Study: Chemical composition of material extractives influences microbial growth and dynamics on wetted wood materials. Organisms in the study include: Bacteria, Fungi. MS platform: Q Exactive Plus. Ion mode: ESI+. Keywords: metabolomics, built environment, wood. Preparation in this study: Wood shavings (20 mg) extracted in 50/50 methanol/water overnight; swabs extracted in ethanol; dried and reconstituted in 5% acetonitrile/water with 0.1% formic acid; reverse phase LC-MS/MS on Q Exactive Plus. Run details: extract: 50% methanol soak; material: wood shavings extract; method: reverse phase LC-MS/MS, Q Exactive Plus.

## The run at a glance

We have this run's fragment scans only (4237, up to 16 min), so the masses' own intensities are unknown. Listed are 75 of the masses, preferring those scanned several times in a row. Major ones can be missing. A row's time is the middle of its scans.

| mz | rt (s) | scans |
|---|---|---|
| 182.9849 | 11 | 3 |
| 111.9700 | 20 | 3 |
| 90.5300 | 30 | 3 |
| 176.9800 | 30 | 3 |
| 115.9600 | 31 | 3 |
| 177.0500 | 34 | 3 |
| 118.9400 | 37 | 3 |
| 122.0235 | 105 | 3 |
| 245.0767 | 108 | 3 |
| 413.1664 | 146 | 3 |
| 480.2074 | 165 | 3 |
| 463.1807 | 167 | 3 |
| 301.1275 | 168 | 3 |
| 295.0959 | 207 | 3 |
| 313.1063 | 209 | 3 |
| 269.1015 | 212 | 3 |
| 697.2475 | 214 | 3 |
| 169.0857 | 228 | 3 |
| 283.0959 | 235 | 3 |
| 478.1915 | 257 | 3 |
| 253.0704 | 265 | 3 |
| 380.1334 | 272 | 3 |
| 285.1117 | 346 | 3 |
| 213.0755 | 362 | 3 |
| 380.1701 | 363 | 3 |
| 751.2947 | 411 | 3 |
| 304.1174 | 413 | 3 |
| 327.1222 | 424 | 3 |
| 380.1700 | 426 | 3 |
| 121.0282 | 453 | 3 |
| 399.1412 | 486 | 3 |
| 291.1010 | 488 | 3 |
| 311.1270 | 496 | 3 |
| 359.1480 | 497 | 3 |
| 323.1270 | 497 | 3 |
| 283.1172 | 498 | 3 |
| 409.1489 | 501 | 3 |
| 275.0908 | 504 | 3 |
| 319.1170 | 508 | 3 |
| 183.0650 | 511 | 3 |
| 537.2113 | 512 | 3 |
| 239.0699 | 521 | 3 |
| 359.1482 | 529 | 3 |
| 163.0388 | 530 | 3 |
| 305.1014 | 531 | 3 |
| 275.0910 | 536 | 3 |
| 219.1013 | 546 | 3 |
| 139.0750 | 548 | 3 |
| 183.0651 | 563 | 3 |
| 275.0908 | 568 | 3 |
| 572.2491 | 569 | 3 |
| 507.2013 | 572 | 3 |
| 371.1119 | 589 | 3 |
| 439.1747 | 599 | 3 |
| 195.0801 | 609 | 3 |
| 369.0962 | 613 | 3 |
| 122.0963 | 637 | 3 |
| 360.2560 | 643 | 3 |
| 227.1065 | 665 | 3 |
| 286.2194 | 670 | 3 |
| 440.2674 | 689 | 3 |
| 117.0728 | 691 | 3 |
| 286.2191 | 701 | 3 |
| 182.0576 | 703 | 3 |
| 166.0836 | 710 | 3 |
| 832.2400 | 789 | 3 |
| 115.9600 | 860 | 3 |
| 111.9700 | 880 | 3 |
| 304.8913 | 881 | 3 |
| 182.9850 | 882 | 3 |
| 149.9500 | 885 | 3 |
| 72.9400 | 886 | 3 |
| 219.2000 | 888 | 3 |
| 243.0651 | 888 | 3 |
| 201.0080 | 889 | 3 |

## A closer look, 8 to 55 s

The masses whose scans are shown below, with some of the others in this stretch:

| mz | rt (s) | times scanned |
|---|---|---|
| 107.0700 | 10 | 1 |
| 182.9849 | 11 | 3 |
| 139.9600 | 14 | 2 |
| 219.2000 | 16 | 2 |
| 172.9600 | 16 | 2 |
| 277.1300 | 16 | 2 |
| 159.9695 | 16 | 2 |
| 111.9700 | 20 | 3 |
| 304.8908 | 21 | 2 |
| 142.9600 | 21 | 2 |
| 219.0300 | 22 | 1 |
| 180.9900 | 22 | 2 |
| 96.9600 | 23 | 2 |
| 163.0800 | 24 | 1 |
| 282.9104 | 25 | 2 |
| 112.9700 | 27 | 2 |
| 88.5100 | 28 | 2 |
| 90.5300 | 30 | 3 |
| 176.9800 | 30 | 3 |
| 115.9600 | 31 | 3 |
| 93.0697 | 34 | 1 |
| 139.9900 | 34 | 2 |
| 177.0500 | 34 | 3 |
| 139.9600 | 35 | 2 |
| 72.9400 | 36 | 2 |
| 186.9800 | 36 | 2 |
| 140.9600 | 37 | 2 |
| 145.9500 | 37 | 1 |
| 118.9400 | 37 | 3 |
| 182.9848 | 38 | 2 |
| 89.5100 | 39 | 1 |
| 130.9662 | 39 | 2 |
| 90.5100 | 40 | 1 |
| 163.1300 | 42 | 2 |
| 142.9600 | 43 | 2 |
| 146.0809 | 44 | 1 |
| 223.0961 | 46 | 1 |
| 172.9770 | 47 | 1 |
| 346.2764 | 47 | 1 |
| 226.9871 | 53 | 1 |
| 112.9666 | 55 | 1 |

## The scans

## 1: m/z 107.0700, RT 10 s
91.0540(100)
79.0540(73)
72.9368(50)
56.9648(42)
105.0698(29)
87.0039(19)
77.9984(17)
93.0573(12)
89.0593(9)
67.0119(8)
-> Best ion formula, uncertain: C4H11O3+. Some main peaks are unassigned, so the spectrum may be mixed.

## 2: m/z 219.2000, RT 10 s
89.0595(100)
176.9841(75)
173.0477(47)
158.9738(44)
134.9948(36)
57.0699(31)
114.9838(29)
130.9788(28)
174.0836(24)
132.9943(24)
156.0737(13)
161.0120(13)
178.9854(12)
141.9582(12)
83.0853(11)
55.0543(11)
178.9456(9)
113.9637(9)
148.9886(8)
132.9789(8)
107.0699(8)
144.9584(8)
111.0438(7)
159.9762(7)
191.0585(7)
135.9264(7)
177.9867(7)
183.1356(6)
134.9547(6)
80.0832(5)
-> No confident formula. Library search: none.

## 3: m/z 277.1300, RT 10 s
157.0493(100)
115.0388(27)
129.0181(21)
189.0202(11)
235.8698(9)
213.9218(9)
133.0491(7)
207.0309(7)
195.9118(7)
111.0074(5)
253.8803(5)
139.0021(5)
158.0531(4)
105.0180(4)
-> [M+H]+ of C12H20O7; probably Triethyl citrate, CCOC(=O)CC(O)(CC(=O)OCC)C(=O)OCC or a near isomer. Likely class: Carboxylic acids and derivatives.
Fragment ions: 111.0074 C5H3O3+ | 115.0388 C5H7O3+ | 129.0181 C5H5O4+ | 133.0491 C5H9O4+ | 157.0493 C7H9O4+
Structure candidates for C12H20O7 [M+H]+, most likely first: 37% Triethyl citrate, CCOC(=O)CC(O)(CC(=O)OCC)C(=O)OCC | 3% triethyl 1-hydroxypropane-1,2,3-tricarboxylate, CCOC(=O)CC(C(=O)OCC)C(O)C(=O)OCC | 3% 2,5-diethoxy-3-ethoxycarbonyl-5-oxopentanoic acid, CCOC(=O)CC(C(=O)OCC)C(OCC)C(=O)O | 57% something else

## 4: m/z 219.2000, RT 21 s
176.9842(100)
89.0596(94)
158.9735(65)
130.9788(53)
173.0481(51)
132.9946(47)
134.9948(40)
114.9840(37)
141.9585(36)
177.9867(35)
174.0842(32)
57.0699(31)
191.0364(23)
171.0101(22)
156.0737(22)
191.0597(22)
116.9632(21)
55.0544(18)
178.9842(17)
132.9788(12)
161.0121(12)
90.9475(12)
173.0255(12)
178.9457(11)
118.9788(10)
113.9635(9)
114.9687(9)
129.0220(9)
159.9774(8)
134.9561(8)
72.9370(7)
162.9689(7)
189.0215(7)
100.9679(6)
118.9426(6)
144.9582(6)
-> No confident formula. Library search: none.

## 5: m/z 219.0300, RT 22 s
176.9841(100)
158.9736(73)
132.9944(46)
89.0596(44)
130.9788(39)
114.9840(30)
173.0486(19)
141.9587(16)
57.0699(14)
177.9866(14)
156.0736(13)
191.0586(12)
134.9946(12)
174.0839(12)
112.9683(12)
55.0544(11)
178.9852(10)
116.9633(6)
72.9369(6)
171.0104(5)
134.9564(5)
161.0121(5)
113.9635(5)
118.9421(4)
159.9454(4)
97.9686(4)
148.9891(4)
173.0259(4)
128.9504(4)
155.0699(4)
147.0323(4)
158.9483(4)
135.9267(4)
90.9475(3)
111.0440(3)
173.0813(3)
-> Likely iron adduct ion: FeC7H15O4+.

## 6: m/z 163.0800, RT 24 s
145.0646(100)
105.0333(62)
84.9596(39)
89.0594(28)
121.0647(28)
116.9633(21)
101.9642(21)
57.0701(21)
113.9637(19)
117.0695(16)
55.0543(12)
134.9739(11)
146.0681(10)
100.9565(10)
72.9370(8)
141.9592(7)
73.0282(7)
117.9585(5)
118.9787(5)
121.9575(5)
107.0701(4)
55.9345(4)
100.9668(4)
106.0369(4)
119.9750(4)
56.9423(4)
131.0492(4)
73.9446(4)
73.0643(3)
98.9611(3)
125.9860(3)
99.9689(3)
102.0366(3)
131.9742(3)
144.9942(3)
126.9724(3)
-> Small ions: 89.0594 C4H9O2+, 73.0282 C3H5O2+, 57.0701 C4H9+, 55.0543 C4H7+. No confident formula. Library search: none.

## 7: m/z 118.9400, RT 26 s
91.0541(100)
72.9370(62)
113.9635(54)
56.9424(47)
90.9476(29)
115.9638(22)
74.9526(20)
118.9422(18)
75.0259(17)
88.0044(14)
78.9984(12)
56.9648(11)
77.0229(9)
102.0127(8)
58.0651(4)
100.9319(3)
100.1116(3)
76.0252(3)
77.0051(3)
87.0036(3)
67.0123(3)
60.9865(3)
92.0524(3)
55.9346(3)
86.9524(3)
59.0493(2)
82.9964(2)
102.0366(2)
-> No confident formula. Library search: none.

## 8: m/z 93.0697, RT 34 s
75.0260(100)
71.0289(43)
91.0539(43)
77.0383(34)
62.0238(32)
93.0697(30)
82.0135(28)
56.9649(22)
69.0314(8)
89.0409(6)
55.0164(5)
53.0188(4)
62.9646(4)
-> Best ion formula, uncertain: C7H9+. Some main peaks are unassigned, so the spectrum may be mixed.

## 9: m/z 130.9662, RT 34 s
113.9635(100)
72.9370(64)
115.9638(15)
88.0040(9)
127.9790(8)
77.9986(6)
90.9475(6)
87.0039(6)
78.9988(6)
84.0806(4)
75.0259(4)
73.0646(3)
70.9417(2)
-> Likely iron adduct ion: FeC2H5NO2+.

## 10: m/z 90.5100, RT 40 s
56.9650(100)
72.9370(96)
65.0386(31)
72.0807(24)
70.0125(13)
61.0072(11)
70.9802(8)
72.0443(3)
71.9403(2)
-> No confident formula. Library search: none.

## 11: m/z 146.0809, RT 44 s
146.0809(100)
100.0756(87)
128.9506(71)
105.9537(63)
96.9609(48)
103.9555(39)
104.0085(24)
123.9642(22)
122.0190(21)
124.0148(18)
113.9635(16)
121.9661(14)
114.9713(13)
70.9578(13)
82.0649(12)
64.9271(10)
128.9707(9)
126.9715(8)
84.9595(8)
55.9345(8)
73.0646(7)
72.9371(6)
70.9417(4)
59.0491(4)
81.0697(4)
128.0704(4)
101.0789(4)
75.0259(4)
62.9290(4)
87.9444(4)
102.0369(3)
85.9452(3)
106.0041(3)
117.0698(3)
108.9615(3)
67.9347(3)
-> C6H12NO3+; most likely C6H11NO3 as [M+H]+. No structure assigned. Some main peaks are unassigned, so the spectrum may be mixed.

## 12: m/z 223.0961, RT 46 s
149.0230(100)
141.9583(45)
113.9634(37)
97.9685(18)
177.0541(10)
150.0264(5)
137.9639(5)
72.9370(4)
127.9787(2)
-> [M+H]+ of C12H14O4; probably Diethyl phthalate, CCOC(=O)c1ccccc1C(=O)OCC or a near isomer.
Fragment ions: 149.0230 C8H5O3+ (C4H10O lost) | 177.0541 C10H9O3+ (C2H6O lost)
Structure candidates for C12H14O4 [M+H]+, most likely first: 48% Diethyl phthalate, CCOC(=O)c1ccccc1C(=O)OCC | 52% something else

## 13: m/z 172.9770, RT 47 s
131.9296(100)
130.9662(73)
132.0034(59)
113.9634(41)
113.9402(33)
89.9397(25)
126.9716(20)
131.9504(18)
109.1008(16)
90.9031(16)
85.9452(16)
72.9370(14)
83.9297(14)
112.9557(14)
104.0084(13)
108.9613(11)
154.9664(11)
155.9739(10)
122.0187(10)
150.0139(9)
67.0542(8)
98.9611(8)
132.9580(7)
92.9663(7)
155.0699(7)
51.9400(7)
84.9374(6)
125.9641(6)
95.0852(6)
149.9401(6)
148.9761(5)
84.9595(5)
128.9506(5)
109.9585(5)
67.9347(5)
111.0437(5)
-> Likely inorganic or metal-containing ion.

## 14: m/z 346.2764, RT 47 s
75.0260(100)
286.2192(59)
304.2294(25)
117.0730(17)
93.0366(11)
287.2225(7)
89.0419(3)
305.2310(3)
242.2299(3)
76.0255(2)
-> Mass differences fit C3H6 to 304.2294. Tentative formulas, best first: C19H40NO2S+ 0.32. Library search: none.

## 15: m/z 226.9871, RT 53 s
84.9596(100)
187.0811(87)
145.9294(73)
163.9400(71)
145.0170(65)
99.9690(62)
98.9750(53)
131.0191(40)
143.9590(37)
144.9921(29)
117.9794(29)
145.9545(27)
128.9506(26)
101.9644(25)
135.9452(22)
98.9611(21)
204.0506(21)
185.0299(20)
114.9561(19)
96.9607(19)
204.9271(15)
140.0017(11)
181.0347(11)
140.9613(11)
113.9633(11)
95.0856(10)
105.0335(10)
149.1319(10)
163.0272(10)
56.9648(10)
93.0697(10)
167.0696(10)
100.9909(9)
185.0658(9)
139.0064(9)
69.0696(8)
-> Likely inorganic or metal-containing ion. This scan alone may not settle the call.

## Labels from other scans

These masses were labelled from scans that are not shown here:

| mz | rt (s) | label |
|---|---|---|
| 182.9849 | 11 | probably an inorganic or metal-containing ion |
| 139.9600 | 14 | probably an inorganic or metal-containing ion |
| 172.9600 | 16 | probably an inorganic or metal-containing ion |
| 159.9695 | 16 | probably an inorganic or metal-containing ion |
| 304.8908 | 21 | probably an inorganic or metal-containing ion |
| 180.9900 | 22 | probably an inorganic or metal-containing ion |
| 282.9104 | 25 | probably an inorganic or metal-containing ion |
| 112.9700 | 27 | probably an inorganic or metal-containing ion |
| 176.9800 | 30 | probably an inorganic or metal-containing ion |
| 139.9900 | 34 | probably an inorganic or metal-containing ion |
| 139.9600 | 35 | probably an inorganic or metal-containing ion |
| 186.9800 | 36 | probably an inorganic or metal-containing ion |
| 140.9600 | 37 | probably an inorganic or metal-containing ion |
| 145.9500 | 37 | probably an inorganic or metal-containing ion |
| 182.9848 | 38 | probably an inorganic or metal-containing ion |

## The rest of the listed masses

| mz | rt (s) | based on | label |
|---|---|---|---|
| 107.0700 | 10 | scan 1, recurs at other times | tentatively C4H11O3+ (the spectrum may be mixed) (perhaps background, or a peak's tail) |
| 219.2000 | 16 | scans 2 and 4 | unknown |
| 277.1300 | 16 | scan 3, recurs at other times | likely Triethyl citrate or an isomer, C12H20O7 [M+H]+, usually a lab contaminant (perhaps background, or a peak's tail) |
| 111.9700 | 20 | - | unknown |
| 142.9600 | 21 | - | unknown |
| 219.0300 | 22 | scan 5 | probably an iron adduct ion |
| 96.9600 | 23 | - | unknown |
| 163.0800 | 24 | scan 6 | unknown |
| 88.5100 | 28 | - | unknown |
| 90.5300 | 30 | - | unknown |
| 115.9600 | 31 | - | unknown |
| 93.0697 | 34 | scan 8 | tentatively C7H9+ (the spectrum may be mixed) |
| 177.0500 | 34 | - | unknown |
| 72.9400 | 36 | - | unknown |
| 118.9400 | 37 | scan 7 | unknown |
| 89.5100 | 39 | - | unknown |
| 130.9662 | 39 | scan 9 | probably an iron adduct ion |
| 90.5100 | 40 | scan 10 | unknown |
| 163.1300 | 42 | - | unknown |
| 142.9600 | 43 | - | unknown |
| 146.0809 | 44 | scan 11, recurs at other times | probably C6H11NO3 [M+H]+ (the spectrum may be mixed) (perhaps background, or a peak's tail) |
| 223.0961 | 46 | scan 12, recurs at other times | likely Diethyl phthalate or an isomer, C12H14O4 [M+H]+, usually a lab contaminant (perhaps background, or a peak's tail) |
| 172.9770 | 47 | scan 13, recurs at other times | probably an inorganic or metal-containing ion (perhaps background, or a peak's tail) |
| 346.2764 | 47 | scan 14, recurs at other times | unknown (perhaps background, or a peak's tail) |
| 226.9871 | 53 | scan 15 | probably an inorganic or metal-containing ion |
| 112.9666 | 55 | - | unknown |